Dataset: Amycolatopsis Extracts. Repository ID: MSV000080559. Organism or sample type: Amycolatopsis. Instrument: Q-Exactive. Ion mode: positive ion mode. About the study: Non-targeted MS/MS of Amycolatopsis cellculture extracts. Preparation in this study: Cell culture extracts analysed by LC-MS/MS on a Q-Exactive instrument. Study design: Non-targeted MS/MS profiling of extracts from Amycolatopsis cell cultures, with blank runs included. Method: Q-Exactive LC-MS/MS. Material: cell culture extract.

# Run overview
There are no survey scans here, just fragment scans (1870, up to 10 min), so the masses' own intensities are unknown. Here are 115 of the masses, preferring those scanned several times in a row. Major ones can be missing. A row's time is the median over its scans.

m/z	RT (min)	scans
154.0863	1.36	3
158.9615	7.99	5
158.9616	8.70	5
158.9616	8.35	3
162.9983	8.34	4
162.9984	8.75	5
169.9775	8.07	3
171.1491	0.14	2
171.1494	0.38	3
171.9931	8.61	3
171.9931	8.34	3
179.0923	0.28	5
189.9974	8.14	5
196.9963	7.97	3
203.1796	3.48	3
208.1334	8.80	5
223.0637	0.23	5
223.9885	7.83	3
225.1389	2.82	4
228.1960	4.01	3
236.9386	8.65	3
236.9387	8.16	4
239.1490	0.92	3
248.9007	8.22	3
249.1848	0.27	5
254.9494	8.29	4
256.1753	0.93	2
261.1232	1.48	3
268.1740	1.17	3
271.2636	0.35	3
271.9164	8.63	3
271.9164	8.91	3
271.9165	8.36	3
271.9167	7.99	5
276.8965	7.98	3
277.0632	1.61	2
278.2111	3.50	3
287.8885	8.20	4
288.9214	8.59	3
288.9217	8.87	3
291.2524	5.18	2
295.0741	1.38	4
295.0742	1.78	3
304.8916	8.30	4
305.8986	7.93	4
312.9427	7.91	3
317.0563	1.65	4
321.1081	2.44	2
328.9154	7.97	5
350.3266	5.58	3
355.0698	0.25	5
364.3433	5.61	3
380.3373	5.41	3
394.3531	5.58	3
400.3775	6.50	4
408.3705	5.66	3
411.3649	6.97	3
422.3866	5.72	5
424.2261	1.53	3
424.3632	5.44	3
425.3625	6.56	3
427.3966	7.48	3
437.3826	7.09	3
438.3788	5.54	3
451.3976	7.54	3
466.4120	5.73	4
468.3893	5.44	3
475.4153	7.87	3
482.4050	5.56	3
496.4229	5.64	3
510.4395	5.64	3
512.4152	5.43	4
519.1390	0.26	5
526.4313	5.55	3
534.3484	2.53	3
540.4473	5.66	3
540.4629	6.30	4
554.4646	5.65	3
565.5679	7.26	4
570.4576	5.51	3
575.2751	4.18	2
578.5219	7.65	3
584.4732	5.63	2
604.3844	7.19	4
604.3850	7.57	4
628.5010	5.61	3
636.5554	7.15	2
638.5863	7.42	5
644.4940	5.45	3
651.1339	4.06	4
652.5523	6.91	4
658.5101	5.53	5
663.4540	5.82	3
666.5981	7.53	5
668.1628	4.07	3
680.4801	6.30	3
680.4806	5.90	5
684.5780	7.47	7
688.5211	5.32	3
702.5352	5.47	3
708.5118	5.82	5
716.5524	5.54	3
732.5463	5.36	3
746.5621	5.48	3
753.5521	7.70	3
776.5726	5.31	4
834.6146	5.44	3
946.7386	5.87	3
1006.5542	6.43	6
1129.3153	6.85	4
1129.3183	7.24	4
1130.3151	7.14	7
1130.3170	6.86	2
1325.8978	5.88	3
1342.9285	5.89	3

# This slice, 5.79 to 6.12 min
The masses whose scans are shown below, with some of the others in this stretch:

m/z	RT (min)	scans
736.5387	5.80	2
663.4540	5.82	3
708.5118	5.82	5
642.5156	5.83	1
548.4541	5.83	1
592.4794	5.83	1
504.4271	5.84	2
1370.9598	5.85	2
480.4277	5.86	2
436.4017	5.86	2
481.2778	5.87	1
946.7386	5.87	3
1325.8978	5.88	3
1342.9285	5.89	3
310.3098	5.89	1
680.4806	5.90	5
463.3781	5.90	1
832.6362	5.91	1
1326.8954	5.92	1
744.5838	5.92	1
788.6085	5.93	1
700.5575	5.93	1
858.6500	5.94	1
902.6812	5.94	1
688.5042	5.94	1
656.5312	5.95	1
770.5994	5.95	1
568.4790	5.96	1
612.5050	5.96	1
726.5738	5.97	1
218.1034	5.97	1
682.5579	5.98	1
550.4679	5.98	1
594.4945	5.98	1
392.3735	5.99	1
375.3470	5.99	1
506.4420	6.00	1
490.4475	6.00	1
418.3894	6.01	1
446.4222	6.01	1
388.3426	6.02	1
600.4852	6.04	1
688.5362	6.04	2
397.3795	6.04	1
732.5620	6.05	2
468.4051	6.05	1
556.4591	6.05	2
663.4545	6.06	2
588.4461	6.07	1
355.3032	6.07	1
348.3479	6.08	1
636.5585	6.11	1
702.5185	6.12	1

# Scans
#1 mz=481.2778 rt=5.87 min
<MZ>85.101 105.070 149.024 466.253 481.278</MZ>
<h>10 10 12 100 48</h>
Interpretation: Candidate ion formulas, none certain: C30H41O3S+ 0.19. Small ions: 105.070 C8H9+, 85.101 C6H13+.

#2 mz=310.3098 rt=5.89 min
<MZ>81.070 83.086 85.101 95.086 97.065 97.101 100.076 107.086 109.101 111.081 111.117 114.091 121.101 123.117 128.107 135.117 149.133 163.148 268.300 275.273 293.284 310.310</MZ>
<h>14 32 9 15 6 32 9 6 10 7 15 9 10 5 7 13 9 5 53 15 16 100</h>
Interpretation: A weak lead: FA 20:1 amide, C20H39NO, [M+H]+. (p = 0.59).
Assigned peaks:
  81.070: C6H9+
  83.086: C6H11+
  85.101: C6H13+
  95.086: C7H11+
  97.065: C6H9O+
  97.101: C7H13+
  100.076: C5H10NO+
  107.086: C8H11+
  109.101: C8H13+
  111.081: C7H11O+ loss of C13H29N
  111.117: C8H15+ loss of C12H25NO
  114.091: C6H12NO+ loss of C14H28
  121.101: C9H13+
  123.117: C9H15+ loss of C11H25NO
  128.107: C7H14NO+ loss of C13H26
  135.117: C10H15+
  149.133: C11H17+
  163.148: C12H19+
  268.300: C18H38N+ loss of C2H2O
  275.273: C20H35+ loss of H2O + NH3
  293.284: C20H37O+ loss of NH3
  310.310: C20H40NO+ precursor

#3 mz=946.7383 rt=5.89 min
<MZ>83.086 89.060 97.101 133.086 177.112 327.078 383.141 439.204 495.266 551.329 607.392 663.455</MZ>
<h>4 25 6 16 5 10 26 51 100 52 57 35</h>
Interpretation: Small ions: 97.101 C7H13+, 89.060 C4H9O2+.

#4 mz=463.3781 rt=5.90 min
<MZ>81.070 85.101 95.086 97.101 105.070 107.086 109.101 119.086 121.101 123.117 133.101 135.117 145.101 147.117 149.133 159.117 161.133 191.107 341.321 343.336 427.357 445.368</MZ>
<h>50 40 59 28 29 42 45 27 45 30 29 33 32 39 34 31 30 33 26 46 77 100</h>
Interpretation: Composition C29H51O4+; not identified further. (p = 0.99).
Assigned peaks:
  81.070: C6H9+
  85.101: C6H13+
  95.086: C7H11+
  97.101: C7H13+
  105.070: C8H9+
  107.086: C8H11+
  109.101: C8H13+
  119.086: C9H11+
  121.101: C9H13+
  123.117: C9H15+
  133.101: C10H13+
  135.117: C10H15+
  145.101: C11H13+
  147.117: C11H15+
  149.133: C11H17+
  159.117: C12H15+
  161.133: C12H17+
  191.107: C12H15O2+
  341.321: C25H41+ loss of C4H10O4
  343.336: C25H43+ loss of C4H8O4
  427.357: C29H47O2+ loss of 2 H2O
  445.368: C29H49O3+ loss of H2O

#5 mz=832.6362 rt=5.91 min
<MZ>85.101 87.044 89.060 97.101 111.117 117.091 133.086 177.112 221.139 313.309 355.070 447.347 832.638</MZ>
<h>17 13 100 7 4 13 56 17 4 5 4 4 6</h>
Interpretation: C42H90NO14+; most likely C42H86O14 as [M+NH4]+. No structure assigned. (p = 0.96). Class: Organooxygen compounds.
Assigned peaks:
  85.101: C6H13+
  87.044: C4H7O2+
  89.060: C4H9O2+
  97.101: C7H13+
  111.117: C8H15+
  117.091: C6H13O2+
  133.086: C6H13O3+
  177.112: C8H17O4+
  221.139: C10H21O5+
  313.309: C20H41O2+
  447.347: C28H47O4+
  832.638: C42H90NO14+ precursor

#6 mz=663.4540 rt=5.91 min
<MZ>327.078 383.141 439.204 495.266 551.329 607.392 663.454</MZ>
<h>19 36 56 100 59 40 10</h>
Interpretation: Tris(2,4-di-tert-butylphenyl)phosphate, C42H63O4P, [M+H]+, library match (level 2). SMILES CC(C)(C)c1ccc(OP(=O)(Oc2ccc(C(C)(C)C)cc2C(C)(C)C)Oc2ccc(C(C)(C)C)cc2C(C)(C)C)c(C(C)(C)C)c1.
Assigned peaks:
  383.141: C22H24O4P+
  439.204: C26H32O4P+
  495.266: C30H40O4P+ loss of C12H24
  551.329: C34H48O4P+ loss of C8H16
  607.392: C38H56O4P+ loss of C4H8
  663.454: C42H64O4P+ precursor

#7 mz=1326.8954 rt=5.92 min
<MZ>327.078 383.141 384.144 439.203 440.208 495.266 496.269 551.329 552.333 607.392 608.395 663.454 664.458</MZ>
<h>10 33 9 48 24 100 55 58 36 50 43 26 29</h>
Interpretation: Ion formula probably C72H128NO20+. This ion alone may not settle the call. (p = 0.64).
Assigned peaks:
  383.141: C29H19O+
  439.203: C33H27O+
  440.208: C25H30NO6+
  495.266: C37H35O+
  496.269: C29H38NO6+

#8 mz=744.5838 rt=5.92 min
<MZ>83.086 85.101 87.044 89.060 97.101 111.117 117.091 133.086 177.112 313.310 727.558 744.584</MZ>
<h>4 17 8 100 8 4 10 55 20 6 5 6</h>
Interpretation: C38H82NO12+; most likely C38H78O12 as [M+NH4]+. No structure assigned. (p = 0.96).
Assigned peaks:
  83.086: C6H11+
  85.101: C6H13+
  87.044: C4H7O2+
  89.060: C4H9O2+
  97.101: C7H13+
  111.117: C8H15+
  117.091: C6H13O2+
  133.086: C6H13O3+
  177.112: C8H17O4+
  313.310: C20H41O2+
  727.558: C38H79O12+ loss of NH3
  744.584: C38H82NO12+ precursor
Ranked candidates for C38H78O12 [M+NH4]+:
  CCCCCCCCCCCCCCCCOCCOCCOCCOCCOCCOCCOCCOCCOCCOCCOCCO, p=44%
  something else, p=56%

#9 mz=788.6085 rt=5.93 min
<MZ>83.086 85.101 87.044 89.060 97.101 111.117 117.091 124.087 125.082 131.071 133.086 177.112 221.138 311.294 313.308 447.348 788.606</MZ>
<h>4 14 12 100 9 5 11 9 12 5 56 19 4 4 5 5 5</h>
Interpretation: Tentatively CCCCCCCCCCCCCCCCOCCOCCOCCOCCOCCOCCOCCOCCOCCOCCOCCOCCO or a related isomer (C40H82O13, [M+NH4]+). (p = 0.52).
Assigned peaks:
  83.086: C6H11+
  85.101: C6H13+
  87.044: C4H7O2+
  89.060: C4H9O2+
  97.101: C7H13+
  111.117: C8H15+
  117.091: C6H13O2+
  131.071: C6H11O3+
  133.086: C6H13O3+
  177.112: C8H17O4+
  221.138: C10H21O5+
  311.294: C20H39O2+
  788.606: C40H86NO13+ precursor
Ranked candidates for C40H82O13 [M+NH4]+:
  CCCCCCCCCCCCCCCCOCCOCCOCCOCCOCCOCCOCCOCCOCCOCCOCCOCCO, p=38%
  CCCCCCCCC(CCCCCC)COCCOCCOCCOCCOCCOCCOCCOCCOCCOCCOCCOCCO, p=5%
  CCCCCCCCCCCCC(CC)COCCOCCOCCOCCOCCOCCOCCOCCOCCOCCOCCOCCO, p=4%
  something else, p=53%

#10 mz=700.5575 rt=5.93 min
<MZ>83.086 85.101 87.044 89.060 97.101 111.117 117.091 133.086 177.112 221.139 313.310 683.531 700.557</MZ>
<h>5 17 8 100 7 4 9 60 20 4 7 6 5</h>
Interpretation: Tentatively CCCCCCCCCCCCCCCCOCCOCCOCCOCCOCCOCCOCCOCCOCCOCCO or a related isomer (C36H74O11, [M+NH4]+). (p = 0.51).
Assigned peaks:
  83.086: C6H11+
  85.101: C6H13+
  87.044: C4H7O2+
  89.060: C4H9O2+
  97.101: C7H13+
  111.117: C8H15+
  117.091: C6H13O2+
  133.086: C6H13O3+
  177.112: C8H17O4+
  221.139: C10H21O5+
  313.310: C20H41O2+
  683.531: C36H75O11+ loss of NH3
  700.557: C36H78NO11+ precursor

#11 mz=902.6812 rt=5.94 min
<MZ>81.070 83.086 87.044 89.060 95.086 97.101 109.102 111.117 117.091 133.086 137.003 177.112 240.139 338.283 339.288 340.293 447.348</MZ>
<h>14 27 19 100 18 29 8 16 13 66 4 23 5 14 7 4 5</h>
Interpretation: C46H96NO15+; most likely C46H92O15 as [M+NH4]+. No structure assigned. (p = 0.75).
Assigned peaks:
  81.070: C6H9+
  83.086: C6H11+
  87.044: C4H7O2+
  89.060: C4H9O2+
  95.086: C7H11+
  97.101: C7H13+
  109.102: C8H13+
  111.117: C8H15+
  117.091: C6H13O2+
  133.086: C6H13O3+
  177.112: C8H17O4+
  240.139: C16H18NO+
  339.288: C21H39O3+
  447.348: C28H47O4+
Ranked candidates for C46H92O15 [M+NH4]+:
  CCCCCCCCC=CCCCCCCCCOCCOCCOCCOCCOCCOCCOCCOCCOCCOCCOCCOCCOCCOCCO (in silico), p=7%
  CCCCCCCCCCCCCCCCCCCC(=O)OCCOCCOCCOCCOCCOCCOCCOCCOCCOCCOCCOCCOCCO, p=6%
  something else, p=87%

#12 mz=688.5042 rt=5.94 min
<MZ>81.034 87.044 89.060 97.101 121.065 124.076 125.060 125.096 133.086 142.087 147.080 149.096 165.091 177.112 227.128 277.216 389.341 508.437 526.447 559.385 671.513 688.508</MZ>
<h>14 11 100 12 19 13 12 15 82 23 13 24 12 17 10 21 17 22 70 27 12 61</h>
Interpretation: Small ions: 149.096 C10H13O+, 142.087 C7H12NO2+, 125.060 C7H9O2+, 97.101 C7H13+, 89.060 C4H9O2+, 87.044 C4H7O2+, 81.034 C5H5O+.

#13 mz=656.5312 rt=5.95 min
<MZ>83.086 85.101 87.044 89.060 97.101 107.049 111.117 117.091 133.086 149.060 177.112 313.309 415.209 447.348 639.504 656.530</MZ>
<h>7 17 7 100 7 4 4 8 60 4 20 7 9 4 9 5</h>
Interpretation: Tentatively CCCCCCCCCCCCCCCCOCCOCCOCCOCCOCCOCCOCCOCCOCCO or a related isomer (C34H70O10, [M+NH4]+). (p = 0.66).
Assigned peaks:
  83.086: C6H11+
  85.101: C6H13+
  87.044: C4H7O2+
  97.101: C7H13+
  107.049: C7H7O+
  111.117: C8H15+
  117.091: C6H13O2+
  149.060: C9H9O2+
  313.309: C20H41O2+
  639.504: C34H71O10+ loss of NH3
  656.530: C34H74NO10+ precursor

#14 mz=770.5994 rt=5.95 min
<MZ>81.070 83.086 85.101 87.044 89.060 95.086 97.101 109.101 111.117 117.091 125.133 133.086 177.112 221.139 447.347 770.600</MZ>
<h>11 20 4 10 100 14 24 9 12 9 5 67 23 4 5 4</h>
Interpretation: C40H84NO12+; most likely C40H80O12 as [M+NH4]+. No structure assigned. (p = 0.98). Class: Organooxygen compounds.
Assigned peaks:
  81.070: C6H9+
  83.086: C6H11+
  85.101: C6H13+
  87.044: C4H7O2+
  89.060: C4H9O2+
  95.086: C7H11+
  97.101: C7H13+
  109.101: C8H13+
  111.117: C8H15+
  117.091: C6H13O2+
  125.133: C9H17+
  133.086: C6H13O3+
  177.112: C8H17O4+
  221.139: C10H21O5+
  770.600: C40H84NO12+ precursor
Ranked candidates for C40H80O12 [M+NH4]+:
  CCCCCCCCC=CCCCCCCCCOCCOCCOCCOCCOCCOCCOCCOCCOCCOCCOCCO (in silico), p=20%
  something else, p=80%

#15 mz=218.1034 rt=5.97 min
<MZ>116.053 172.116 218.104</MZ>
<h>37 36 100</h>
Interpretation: Composition C10H20NS2+; not identified further. (p = 0.99).
Assigned peaks:
  116.053: C5H10NS+ loss of C5H10S
  172.116: C9H18NS+ loss of CH2S
  218.104: C10H20NS2+ precursor

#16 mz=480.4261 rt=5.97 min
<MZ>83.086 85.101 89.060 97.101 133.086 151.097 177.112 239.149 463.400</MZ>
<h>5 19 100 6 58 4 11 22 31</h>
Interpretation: Tentatively 2-[2-[2-[2-(2-hexadecoxyethoxy)ethoxy]ethoxy]ethoxy]ethanol, CCCCCCCCCCCCCCCCOCCOCCOCCOCCOCCO or a related isomer (C26H54O6, [M+NH4]+). (p = 0.69).
Assigned peaks:
  83.086: C6H11+
  85.101: C6H13+
  97.101: C7H13+
  151.097: C6H15O4+
  239.149: C10H23O6+
  463.400: C26H55O6+ loss of NH3

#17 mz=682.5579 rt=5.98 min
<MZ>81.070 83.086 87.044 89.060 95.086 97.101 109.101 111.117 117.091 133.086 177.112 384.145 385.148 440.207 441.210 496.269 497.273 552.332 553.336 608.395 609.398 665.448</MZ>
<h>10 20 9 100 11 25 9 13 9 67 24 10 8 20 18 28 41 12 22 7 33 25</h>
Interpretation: Small ions: 111.117 C8H15+, 109.101 C8H13+, 97.101 C7H13+, 95.086 C7H11+, 89.060 C4H9O2+, 87.044 C4H7O2+, 83.086 C6H11+, 81.070 C6H9+.

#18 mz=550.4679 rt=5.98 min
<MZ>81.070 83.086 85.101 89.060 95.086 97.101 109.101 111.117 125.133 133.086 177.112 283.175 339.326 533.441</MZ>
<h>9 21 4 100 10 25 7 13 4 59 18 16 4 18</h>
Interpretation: Tentatively CCCCCCCCC=CCCCCCCCCOCCOCCOCCOCCOCCOCCO or a related isomer (C30H60O7, [M+NH4]+). (p = 0.57).
Assigned peaks:
  81.070: C6H9+
  83.086: C6H11+
  85.101: C6H13+
  95.086: C7H11+
  97.101: C7H13+
  109.101: C8H13+
  111.117: C8H15+
  125.133: C9H17+
  283.175: C12H27O7+
  533.441: C30H61O7+ loss of NH3

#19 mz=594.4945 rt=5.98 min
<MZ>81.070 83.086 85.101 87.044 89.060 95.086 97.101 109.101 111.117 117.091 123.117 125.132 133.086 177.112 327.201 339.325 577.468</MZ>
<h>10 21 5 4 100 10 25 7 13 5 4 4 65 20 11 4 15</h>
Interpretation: Tentatively CCCCCCCCC=CCCCCCCCCOCCOCCOCCOCCOCCOCCOCCO or a related isomer (C32H64O8, [M+NH4]+). (p = 0.57).
Assigned peaks:
  81.070: C6H9+
  83.086: C6H11+
  85.101: C6H13+
  87.044: C4H7O2+
  95.086: C7H11+
  97.101: C7H13+
  109.101: C8H13+
  111.117: C8H15+
  117.091: C6H13O2+
  123.117: C9H15+
  125.132: C9H17+
  327.201: C14H31O8+
  577.468: C32H65O8+ loss of NH3

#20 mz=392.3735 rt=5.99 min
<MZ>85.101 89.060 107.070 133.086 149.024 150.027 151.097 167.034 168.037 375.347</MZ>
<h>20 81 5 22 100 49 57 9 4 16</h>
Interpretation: Ion formula probably C22H50NO4+. (p = 0.88).
Assigned peaks:
  85.101: C6H13+
  107.070: C4H11O3+
  151.097: C6H15O4+
  375.347: C22H47O4+ loss of NH3

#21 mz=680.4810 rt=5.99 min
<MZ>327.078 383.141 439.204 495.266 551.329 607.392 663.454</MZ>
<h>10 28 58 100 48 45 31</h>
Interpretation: Comes out with scan 6, and the two masses fit one molecule, C42H63O4P, as [M+H]+ there and [M+NH4]+ here. [M+NH4]+ of C42H63O4P, probably Tris(2,4-di-tert-butylphenyl)phosphate, CC(C)(C)c1ccc(OP(=O)(Oc2ccc(C(C)(C)C)cc2C(C)(C)C)Oc2ccc(C(C)(C)C)cc2C(C)(C)C)c(C(C)(C)C)c1. (p = 0.84). Class: Organic phosphoric acids and derivatives.
Assigned peaks:
  327.078: C18H16O4P+
  383.141: C22H24O4P+
  439.204: C26H32O4P+
  495.266: C30H40O4P+ loss of C12H27N
  551.329: C34H48O4P+ loss of C8H19N
  607.392: C38H56O4P+ loss of C4H11N
  663.454: C42H64O4P+ loss of NH3
Ranked candidates for C42H63O4P [M+NH4]+:
  Tris(2,4-di-tert-butylphenyl)phosphate, CC(C)(C)c1ccc(OP(=O)(Oc2ccc(C(C)(C)C)cc2C(C)(C)C)Oc2ccc(C(C)(C)C)cc2C(C)(C)C)c(C(C)(C)C)c1, p=84%
  something else, p=16%

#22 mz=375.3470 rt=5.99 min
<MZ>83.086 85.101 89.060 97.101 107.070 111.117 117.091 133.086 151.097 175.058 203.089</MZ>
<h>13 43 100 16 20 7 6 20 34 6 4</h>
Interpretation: Tentatively 2-[2-(2-hexadecoxyethoxy)ethoxy]ethanol, CCCCCCCCCCCCCCCCOCCOCCOCCO or a related isomer (C22H46O4, [M+H]+). (p = 0.69).
Assigned peaks:
  83.086: C6H11+
  85.101: C6H13+
  97.101: C7H13+
  107.070: C4H11O3+
  111.117: C8H15+
  117.091: C6H13O2+
  151.097: C6H15O4+

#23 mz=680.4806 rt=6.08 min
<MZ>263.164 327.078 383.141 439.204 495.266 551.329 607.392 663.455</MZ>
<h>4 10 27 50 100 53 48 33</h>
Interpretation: Elutes with scan 6, and together they fit one molecule, C42H63O4P, as [M+H]+ there and [M+NH4]+ here. [M+NH4]+ of C42H63O4P, probably Tris(2,4-di-tert-butylphenyl)phosphate, CC(C)(C)c1ccc(OP(=O)(Oc2ccc(C(C)(C)C)cc2C(C)(C)C)Oc2ccc(C(C)(C)C)cc2C(C)(C)C)c(C(C)(C)C)c1. (p = 0.84).
Assigned peaks:
  327.078: C18H16O4P+
  383.141: C22H24O4P+
  439.204: C26H32O4P+
  495.266: C30H40O4P+ loss of C12H27N
  551.329: C34H48O4P+ loss of C8H19N
  607.392: C38H56O4P+ loss of C4H11N
  663.455: C42H64O4P+ loss of NH3
Ranked candidates for C42H63O4P [M+NH4]+:
  Tris(2,4-di-tert-butylphenyl)phosphate, CC(C)(C)c1ccc(OP(=O)(Oc2ccc(C(C)(C)C)cc2C(C)(C)C)Oc2ccc(C(C)(C)C)cc2C(C)(C)C)c(C(C)(C)C)c1, p=84%
  something else, p=16%

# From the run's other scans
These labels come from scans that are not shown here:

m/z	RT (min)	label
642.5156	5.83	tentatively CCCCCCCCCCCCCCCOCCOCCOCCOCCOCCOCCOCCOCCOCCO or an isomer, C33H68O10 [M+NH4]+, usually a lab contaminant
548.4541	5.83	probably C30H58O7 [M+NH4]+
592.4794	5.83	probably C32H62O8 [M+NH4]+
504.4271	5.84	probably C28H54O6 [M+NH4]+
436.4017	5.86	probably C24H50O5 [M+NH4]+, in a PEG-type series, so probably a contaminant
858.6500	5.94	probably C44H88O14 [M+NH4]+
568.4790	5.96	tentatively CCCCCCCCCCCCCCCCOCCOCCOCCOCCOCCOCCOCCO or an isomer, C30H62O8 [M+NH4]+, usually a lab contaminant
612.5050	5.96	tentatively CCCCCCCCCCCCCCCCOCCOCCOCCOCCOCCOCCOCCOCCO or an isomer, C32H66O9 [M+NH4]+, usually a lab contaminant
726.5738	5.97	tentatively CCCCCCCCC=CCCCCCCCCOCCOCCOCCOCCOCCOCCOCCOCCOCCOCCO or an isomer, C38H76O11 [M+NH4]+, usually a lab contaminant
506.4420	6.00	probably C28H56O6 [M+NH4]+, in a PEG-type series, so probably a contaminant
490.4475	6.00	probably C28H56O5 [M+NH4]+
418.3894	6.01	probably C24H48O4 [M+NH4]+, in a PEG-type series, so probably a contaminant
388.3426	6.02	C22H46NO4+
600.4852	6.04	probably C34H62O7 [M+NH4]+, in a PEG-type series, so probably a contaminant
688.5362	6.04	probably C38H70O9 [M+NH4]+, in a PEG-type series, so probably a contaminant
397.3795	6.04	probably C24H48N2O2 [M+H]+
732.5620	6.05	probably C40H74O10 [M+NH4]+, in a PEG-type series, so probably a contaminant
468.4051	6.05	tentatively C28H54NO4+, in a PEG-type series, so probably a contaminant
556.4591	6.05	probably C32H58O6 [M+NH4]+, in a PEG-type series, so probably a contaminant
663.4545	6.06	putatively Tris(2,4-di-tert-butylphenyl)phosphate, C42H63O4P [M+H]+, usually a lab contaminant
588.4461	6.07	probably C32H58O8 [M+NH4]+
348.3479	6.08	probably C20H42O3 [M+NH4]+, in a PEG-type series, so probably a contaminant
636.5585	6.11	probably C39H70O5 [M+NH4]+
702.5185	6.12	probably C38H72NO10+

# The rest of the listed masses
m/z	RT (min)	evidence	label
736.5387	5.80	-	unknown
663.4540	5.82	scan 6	putatively Tris(2,4-di-tert-butylphenyl)phosphate, C42H63O4P [M+H]+, usually a lab contaminant
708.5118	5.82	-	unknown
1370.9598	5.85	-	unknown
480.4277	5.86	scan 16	tentatively 2-[2-[2-[2-(2-hexadecoxyethoxy)ethoxy]ethoxy]ethoxy]ethanol or an isomer, C26H54O6 [M+NH4]+, usually a lab contaminant
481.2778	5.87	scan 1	unknown
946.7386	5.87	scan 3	unknown
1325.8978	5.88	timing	probably [2M+H]+ of the molecule that gives 663.4540 (putatively Tris(2,4-di-tert-butylphenyl)phosphate), usually a lab contaminant
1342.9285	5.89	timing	probably [2M+NH4]+ of the molecule that gives 663.4540 (putatively Tris(2,4-di-tert-butylphenyl)phosphate), usually a lab contaminant
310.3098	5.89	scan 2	tentatively FA 20:1 amide, C20H39NO [M+H]+
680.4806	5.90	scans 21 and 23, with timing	probably [M+NH4]+ of the molecule that gives 663.4540 (putatively Tris(2,4-di-tert-butylphenyl)phosphate), usually a lab contaminant
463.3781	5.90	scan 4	C29H51O4+
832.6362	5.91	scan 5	probably C42H86O14 [M+NH4]+, in a PEG-type series, so probably a contaminant
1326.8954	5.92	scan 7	tentatively C72H128NO20+
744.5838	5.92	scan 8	probably C38H78O12 [M+NH4]+, in a PEG-type series, so probably a contaminant
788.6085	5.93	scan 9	tentatively CCCCCCCCCCCCCCCCOCCOCCOCCOCCOCCOCCOCCOCCOCCOCCOCCOCCO or an isomer, C40H82O13 [M+NH4]+, usually a lab contaminant
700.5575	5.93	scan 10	tentatively CCCCCCCCCCCCCCCCOCCOCCOCCOCCOCCOCCOCCOCCOCCOCCO or an isomer, C36H74O11 [M+NH4]+, usually a lab contaminant
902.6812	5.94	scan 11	probably C46H92O15 [M+NH4]+
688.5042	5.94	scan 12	unknown
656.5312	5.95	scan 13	tentatively CCCCCCCCCCCCCCCCOCCOCCOCCOCCOCCOCCOCCOCCOCCO or an isomer, C34H70O10 [M+NH4]+, usually a lab contaminant
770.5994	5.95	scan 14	probably C40H80O12 [M+NH4]+
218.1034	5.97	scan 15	C10H20NS2+
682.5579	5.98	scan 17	unknown
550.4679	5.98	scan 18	tentatively CCCCCCCCC=CCCCCCCCCOCCOCCOCCOCCOCCOCCO or an isomer, C30H60O7 [M+NH4]+, usually a lab contaminant
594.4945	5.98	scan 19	tentatively CCCCCCCCC=CCCCCCCCCOCCOCCOCCOCCOCCOCCOCCO or an isomer, C32H64O8 [M+NH4]+, usually a lab contaminant
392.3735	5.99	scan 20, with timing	probably [M+NH4]+ of the molecule that gives 375.3470 (tentatively 2-[2-(2-hexadecoxyethoxy)ethoxy]ethanol or an isomer), usually a lab contaminant
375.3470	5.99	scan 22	tentatively 2-[2-(2-hexadecoxyethoxy)ethoxy]ethanol or an isomer, C22H46O4 [M+H]+, usually a lab contaminant
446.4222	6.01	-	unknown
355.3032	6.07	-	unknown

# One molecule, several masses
- At 5.82 min, 4 masses probably come from one molecule, putatively Tris(2,4-di-tert-butylphenyl)phosphate (C42H63O4P), usually a lab contaminant: 663.4540 [M+H]+, 680.4806 [M+NH4]+, 1325.8978 [2M+H]+ and 1342.9285 [2M+NH4]+.
- At 5.99 min, 2 masses probably come from one molecule, tentatively 2-[2-(2-hexadecoxyethoxy)ethoxy]ethanol or an isomer (C22H46O4), usually a lab contaminant: 375.3470 [M+H]+ and 392.3735 [M+NH4]+.